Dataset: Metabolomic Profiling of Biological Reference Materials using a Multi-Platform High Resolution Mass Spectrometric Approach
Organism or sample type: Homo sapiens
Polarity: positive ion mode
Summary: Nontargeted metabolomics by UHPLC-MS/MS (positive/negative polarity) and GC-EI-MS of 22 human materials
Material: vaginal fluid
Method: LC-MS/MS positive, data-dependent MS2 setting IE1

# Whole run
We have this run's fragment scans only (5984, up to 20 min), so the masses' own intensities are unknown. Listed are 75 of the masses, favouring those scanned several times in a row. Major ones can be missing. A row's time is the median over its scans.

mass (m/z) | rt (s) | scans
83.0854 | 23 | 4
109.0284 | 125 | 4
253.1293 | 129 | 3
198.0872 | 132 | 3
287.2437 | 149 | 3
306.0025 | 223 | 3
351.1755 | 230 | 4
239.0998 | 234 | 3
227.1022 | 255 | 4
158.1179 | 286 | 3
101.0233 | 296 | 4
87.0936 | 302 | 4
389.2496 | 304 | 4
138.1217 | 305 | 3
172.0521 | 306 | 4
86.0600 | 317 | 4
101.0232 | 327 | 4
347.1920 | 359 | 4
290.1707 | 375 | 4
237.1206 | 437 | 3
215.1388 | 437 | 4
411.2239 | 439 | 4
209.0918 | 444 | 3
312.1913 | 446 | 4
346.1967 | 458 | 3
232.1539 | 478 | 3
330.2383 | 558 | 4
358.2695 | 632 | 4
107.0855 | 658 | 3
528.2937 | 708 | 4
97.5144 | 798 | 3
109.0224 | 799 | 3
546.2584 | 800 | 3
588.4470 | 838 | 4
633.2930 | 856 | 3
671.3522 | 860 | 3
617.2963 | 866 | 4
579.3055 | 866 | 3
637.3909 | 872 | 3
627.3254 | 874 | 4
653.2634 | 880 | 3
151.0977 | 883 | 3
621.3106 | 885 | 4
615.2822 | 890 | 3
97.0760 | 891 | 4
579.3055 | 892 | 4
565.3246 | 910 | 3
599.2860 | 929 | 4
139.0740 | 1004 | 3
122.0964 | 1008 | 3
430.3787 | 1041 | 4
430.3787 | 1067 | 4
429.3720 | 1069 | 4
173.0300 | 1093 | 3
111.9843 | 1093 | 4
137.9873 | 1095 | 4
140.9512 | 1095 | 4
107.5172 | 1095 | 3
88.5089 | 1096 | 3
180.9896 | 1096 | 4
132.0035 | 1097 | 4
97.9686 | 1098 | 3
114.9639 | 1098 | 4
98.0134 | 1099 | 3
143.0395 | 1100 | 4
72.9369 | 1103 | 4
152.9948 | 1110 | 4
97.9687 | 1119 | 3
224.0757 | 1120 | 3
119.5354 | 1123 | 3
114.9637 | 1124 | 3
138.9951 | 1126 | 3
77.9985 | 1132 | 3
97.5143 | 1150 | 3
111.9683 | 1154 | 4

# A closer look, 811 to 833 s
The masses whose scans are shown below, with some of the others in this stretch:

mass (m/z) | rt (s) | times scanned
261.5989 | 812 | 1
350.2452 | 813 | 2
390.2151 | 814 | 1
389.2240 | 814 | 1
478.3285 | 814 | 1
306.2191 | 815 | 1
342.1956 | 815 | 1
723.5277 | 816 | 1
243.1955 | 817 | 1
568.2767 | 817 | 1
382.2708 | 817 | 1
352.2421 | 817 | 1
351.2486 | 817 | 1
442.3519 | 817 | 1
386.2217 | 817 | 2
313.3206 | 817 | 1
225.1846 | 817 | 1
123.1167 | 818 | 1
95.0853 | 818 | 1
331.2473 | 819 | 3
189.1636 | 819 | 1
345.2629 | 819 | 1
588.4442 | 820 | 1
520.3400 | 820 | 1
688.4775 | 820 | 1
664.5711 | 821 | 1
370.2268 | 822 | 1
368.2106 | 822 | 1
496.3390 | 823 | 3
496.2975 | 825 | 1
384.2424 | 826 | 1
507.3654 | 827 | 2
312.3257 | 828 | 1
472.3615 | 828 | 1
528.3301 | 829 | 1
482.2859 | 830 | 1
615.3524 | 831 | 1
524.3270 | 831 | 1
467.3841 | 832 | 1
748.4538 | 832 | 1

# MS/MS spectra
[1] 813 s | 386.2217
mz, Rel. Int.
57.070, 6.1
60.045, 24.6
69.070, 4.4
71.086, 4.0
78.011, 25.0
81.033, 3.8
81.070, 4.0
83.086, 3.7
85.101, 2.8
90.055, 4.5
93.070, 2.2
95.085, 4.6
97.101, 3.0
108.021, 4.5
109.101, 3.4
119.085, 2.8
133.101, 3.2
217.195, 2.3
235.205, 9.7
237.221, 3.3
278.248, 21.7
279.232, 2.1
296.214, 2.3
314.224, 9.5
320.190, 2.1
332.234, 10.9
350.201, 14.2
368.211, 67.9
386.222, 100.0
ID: Precursor loses H2O to 368.211, 2 H2O to 350.201. Low-mass fragments fit 95.085 C7H11+, 90.055 C3H8NO2+, 83.086 C6H11+, 81.070 C6H9+, 81.033 C5H5O+, 71.086 C5H11+, 69.070 C5H9+, 60.045 C2H6NO+, 57.070 C4H9+.

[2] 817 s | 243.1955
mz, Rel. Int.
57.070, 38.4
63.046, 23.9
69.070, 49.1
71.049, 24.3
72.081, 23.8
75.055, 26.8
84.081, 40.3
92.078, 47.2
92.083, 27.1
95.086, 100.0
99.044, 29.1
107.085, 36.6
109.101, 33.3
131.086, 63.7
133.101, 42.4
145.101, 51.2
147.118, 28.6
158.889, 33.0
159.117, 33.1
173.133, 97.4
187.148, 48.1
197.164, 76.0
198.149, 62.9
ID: Low-mass fragments fit 109.101 C8H13+, 99.044 C5H7O2+, 95.086 C7H11+, 71.049 C4H7O+, 69.070 C5H9+, 57.070 C4H9+.

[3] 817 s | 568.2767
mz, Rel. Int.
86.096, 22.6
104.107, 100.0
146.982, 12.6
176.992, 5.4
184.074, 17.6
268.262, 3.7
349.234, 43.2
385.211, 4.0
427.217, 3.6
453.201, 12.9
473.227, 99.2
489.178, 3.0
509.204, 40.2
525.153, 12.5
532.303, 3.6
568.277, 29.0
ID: Best ion formula, uncertain: C25H46NO11S+. This spectrum alone may not be enough to confirm it.
Peak assignments: m/z 509.204 C22H37O11S+ (C3H9N lost); m/z 568.277 precursor

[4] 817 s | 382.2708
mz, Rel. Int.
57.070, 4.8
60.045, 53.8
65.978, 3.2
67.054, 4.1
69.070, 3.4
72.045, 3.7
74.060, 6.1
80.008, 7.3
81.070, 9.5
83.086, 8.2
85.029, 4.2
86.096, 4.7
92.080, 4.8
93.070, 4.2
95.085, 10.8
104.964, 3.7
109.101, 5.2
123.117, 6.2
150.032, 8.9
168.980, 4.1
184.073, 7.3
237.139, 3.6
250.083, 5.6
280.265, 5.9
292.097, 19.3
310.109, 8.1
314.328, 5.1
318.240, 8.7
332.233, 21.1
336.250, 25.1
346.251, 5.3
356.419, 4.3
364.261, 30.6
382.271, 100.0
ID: Best ion formula, uncertain: C18H41NO5P+.
Peak assignments: m/z 57.070 C4H9+; m/z 60.045 C2H6NO+; m/z 67.054 C5H7+; m/z 69.070 C5H9+; m/z 72.045 C3H6NO+; m/z 74.060 C3H8NO+; m/z 81.070 C6H9+; m/z 83.086 C6H11+; m/z 85.029 C4H5O2+; m/z 86.096 C5H12N+; m/z 93.070 C7H9+; m/z 95.085 C7H11+; m/z 109.101 C8H13+; m/z 123.117 C9H15+; m/z 150.032 C4H9NO3P+; m/z 184.073 C5H15NO4P+; m/z 346.251 C18H37NO3P+ (2 H2O lost); m/z 364.261 C18H39NO4P+ (H2O lost); m/z 382.271 precursor

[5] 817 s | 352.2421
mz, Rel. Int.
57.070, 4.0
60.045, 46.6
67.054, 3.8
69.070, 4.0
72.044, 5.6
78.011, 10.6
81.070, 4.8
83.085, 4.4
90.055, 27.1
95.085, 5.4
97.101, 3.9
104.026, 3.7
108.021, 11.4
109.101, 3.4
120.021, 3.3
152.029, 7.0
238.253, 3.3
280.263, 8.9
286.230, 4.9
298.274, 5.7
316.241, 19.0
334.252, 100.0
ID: Low-mass fragments fit 95.085 C7H11+, 90.055 C3H8NO2+, 72.044 C3H6NO+, 60.045 C2H6NO+.

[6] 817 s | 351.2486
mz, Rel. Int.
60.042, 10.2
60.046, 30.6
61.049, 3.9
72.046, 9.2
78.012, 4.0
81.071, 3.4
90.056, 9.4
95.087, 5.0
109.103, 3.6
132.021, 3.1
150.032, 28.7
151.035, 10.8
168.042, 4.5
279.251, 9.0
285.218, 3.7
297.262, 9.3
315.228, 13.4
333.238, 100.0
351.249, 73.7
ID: Precursor loses H2O to 333.238, 2 H2O to 315.228.

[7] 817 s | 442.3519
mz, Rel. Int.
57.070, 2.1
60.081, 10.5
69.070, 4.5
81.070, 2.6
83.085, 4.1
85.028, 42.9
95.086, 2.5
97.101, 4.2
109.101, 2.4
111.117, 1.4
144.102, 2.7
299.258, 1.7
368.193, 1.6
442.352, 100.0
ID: Fragments are those of a acylcarnitine. Mass fits CAR 18:1;O, C25H47NO5, as [M+H]+.
Peak assignments: m/z 57.070 C4H9+; m/z 60.081 C3H10N+; m/z 69.070 C5H9+; m/z 81.070 C6H9+; m/z 83.085 C6H11+; m/z 85.028 C4H5O2+; m/z 95.086 C7H11+; m/z 97.101 C7H13+; m/z 109.101 C8H13+; m/z 144.102 C7H14NO2+; m/z 442.352 precursor

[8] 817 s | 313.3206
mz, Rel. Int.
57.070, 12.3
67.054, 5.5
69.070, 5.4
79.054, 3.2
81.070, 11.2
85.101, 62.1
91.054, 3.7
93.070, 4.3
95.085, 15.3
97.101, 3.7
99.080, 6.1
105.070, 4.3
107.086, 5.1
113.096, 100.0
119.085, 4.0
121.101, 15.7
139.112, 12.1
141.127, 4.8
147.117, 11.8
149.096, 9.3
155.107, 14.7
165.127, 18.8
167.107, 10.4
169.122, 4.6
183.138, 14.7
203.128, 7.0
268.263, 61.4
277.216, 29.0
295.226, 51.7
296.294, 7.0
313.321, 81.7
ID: Ranked ion formulas (unconfirmed): C19H41N2O+ 0.65. If right, neutral C19H40N2O, [M+H]+. Under C19H41N2O+: fragment formulas: 296.294 C19H38NO+, 268.263 C17H34NO+, 165.127 C11H17O+, 147.117 C11H15+, 141.127 C9H17O+, 139.112 C9H15O+, 121.101 C9H13+, 119.085 C9H11+, 113.096 C7H13O+, 107.086 C8H11+, 105.070 C8H9+, 99.080 C6H11O+, 95.085 C7H11+, 93.070 C7H9+, 85.101 C6H13+, 81.070 C6H9+, 69.070 C5H9+, 67.054 C5H7+, 57.070 C4H9+. Precursor loses C2H7N to 268.263.

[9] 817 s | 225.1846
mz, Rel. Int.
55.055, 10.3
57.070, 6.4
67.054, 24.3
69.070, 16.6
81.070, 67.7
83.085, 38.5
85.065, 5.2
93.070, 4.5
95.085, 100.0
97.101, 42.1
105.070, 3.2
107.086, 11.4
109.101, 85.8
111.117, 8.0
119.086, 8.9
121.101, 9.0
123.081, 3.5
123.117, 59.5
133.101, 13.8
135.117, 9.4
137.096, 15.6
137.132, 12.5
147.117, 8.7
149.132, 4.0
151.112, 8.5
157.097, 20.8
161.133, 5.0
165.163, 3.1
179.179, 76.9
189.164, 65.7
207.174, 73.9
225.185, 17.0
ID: Composition C14H25O2+; not identified further.
Peak assignments: m/z 55.055 C4H7+; m/z 57.070 C4H9+; m/z 67.054 C5H7+; m/z 69.070 C5H9+; m/z 81.070 C6H9+; m/z 83.085 C6H11+; m/z 85.065 C5H9O+; m/z 93.070 C7H9+; m/z 95.085 C7H11+; m/z 97.101 C7H13+; m/z 107.086 C8H11+; m/z 109.101 C8H13+; m/z 111.117 C8H15+; m/z 119.086 C9H11+; m/z 121.101 C9H13+; m/z 123.117 C9H15+; m/z 135.117 C10H15+ (C4H10O2 lost); m/z 137.096 C9H13O+ (C5H12O lost); m/z 137.132 C10H17+ (C4H8O2 lost); m/z 147.117 C11H15+; m/z 149.132 C11H17+ (C3H8O2 lost); m/z 151.112 C10H15O+ (C4H10O lost); m/z 161.133 C12H17+; m/z 179.179 C13H23+ (CH2O2 lost); m/z 189.164 C14H21+ (2 H2O lost); m/z 207.174 C14H23O+ (H2O lost); m/z 225.185 precursor

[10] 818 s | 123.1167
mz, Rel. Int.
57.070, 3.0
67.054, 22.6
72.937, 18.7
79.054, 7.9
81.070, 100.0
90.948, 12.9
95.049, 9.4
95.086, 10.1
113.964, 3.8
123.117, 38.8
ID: Composition C9H15+; not identified further.
Peak assignments: m/z 67.054 C5H7+ (C4H8 lost); m/z 79.054 C6H7+ (C3H8 lost); m/z 81.070 C6H9+ (C3H6 lost); m/z 95.086 C7H11+ (C2H4 lost); m/z 123.117 precursor

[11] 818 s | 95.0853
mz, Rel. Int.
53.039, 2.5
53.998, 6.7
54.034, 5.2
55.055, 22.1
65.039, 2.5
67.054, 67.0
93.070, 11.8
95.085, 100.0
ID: Composition C7H11+; not identified further.
Peak assignments: m/z 55.055 C4H7+ (C3H4 lost); m/z 67.054 C5H7+ (C2H4 lost); m/z 95.085 precursor

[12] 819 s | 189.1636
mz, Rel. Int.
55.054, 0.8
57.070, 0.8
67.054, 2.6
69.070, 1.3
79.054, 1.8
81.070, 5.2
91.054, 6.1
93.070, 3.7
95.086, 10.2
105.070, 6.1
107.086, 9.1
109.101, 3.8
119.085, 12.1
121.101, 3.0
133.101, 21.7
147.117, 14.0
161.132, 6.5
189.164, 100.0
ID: Composition C14H21+; not identified further.
Peak assignments: m/z 67.054 C5H7+; m/z 69.070 C5H9+; m/z 79.054 C6H7+; m/z 81.070 C6H9+; m/z 91.054 C7H7+ (C7H14 lost); m/z 93.070 C7H9+ (C7H12 lost); m/z 95.086 C7H11+ (C7H10 lost); m/z 105.070 C8H9+ (C6H12 lost); m/z 107.086 C8H11+ (C6H10 lost); m/z 109.101 C8H13+ (C6H8 lost); m/z 119.085 C9H11+ (C5H10 lost); m/z 121.101 C9H13+ (C5H8 lost); m/z 133.101 C10H13+ (C4H8 lost); m/z 147.117 C11H15+ (C3H6 lost); m/z 161.132 C12H17+ (C2H4 lost); m/z 189.164 precursor

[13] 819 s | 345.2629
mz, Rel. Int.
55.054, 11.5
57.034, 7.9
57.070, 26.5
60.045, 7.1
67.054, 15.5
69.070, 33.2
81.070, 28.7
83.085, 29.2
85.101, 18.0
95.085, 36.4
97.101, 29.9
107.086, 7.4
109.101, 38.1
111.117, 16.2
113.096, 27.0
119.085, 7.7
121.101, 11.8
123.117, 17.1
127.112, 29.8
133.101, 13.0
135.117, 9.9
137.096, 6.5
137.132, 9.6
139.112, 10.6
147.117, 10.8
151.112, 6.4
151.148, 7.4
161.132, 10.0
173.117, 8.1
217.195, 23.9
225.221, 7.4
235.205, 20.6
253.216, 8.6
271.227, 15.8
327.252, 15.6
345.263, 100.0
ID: C19H37O5+; most likely C19H36O5 as [M+H]+. No structure assigned.
Peak assignments: m/z 55.054 C4H7+; m/z 57.034 C3H5O+; m/z 57.070 C4H9+; m/z 67.054 C5H7+; m/z 69.070 C5H9+; m/z 81.070 C6H9+; m/z 83.085 C6H11+; m/z 85.101 C6H13+; m/z 95.085 C7H11+; m/z 97.101 C7H13+; m/z 107.086 C8H11+; m/z 109.101 C8H13+; m/z 111.117 C8H15+; m/z 113.096 C7H13O+; m/z 119.085 C9H11+; m/z 121.101 C9H13+; m/z 123.117 C9H15+; m/z 127.112 C8H15O+; m/z 133.101 C10H13+; m/z 135.117 C10H15+; m/z 137.096 C9H13O+; m/z 137.132 C10H17+; m/z 139.112 C9H15O+; m/z 147.117 C11H15+; m/z 151.112 C10H15O+; m/z 151.148 C11H19+; m/z 161.132 C12H17+; m/z 173.117 C9H17O3+; m/z 217.195 C16H25+; m/z 225.221 C15H29O+; m/z 235.205 C16H27O+; m/z 253.216 C16H29O2+ (C3H8O3 lost); m/z 271.227 C16H31O3+ (C3H6O2 lost); m/z 327.252 C19H35O4+ (H2O lost); m/z 345.263 precursor

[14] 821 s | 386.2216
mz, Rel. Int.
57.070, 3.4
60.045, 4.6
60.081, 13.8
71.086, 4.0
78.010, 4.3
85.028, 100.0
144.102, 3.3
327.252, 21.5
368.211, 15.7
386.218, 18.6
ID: Ranked ion formulas (unconfirmed): C21H34NNaO2P+ 0.21. Precursor loses H2O to 368.211. Low-mass fragments fit 85.028 C4H5O2+, 60.081 C3H10N+. Possible markers: 85.028 (the acylcarnitine marker).

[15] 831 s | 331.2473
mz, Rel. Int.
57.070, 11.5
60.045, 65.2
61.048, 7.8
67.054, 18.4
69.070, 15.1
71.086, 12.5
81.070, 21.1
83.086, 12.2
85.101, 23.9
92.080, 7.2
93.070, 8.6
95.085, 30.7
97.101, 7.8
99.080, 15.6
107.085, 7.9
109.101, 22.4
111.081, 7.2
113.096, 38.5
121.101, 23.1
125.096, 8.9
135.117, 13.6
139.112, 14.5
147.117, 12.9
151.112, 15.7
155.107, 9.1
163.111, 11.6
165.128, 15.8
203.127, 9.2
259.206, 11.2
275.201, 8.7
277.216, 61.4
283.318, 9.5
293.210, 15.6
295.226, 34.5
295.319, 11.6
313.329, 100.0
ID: Best ion formula, uncertain: C18H35O5+. Another ion of the same compound would help confirm this.
Peak assignments: m/z 57.070 C4H9+; m/z 67.054 C5H7+; m/z 69.070 C5H9+; m/z 71.086 C5H11+; m/z 81.070 C6H9+; m/z 83.086 C6H11+; m/z 85.101 C6H13+; m/z 93.070 C7H9+; m/z 95.085 C7H11+; m/z 97.101 C7H13+; m/z 99.080 C6H11O+; m/z 107.085 C8H11+; m/z 109.101 C8H13+; m/z 111.081 C7H11O+; m/z 113.096 C7H13O+; m/z 121.101 C9H13+; m/z 125.096 C8H13O+; m/z 135.117 C10H15+; m/z 139.112 C9H15O+; m/z 147.117 C11H15+; m/z 151.112 C10H15O+; m/z 155.107 C9H15O2+; m/z 163.111 C11H15O+; m/z 165.128 C11H17O+; m/z 203.127 C10H19O4+; m/z 259.206 C18H27O+; m/z 277.216 C18H29O2+ (3 H2O lost); m/z 295.226 C18H31O3+ (2 H2O lost)

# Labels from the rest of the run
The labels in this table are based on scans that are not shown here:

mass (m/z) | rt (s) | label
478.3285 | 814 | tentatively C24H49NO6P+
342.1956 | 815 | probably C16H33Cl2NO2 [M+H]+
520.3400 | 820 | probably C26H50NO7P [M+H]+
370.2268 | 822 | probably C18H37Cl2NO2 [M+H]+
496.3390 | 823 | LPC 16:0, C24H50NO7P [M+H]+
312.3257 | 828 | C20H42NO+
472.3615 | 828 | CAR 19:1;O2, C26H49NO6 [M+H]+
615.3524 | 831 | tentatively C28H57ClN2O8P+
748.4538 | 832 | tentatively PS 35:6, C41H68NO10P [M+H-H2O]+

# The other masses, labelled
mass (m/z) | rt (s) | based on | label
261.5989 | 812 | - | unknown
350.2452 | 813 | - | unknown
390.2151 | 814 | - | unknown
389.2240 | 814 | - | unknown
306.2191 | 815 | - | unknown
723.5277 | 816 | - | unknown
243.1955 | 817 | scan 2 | unknown
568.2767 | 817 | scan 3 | tentatively C25H46NO11S+
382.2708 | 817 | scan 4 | tentatively C18H41NO5P+
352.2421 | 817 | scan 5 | unknown
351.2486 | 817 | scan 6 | unknown
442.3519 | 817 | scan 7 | CAR 18:1;O, C25H47NO5 [M+H]+
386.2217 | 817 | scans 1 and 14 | unknown
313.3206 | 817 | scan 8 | unknown
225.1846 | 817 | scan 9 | C14H25O2+
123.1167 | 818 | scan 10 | C9H15+
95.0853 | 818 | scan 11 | C7H11+
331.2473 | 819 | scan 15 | tentatively C18H35O5+
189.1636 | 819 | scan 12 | C14H21+
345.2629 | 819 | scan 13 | probably C19H36O5 [M+H]+
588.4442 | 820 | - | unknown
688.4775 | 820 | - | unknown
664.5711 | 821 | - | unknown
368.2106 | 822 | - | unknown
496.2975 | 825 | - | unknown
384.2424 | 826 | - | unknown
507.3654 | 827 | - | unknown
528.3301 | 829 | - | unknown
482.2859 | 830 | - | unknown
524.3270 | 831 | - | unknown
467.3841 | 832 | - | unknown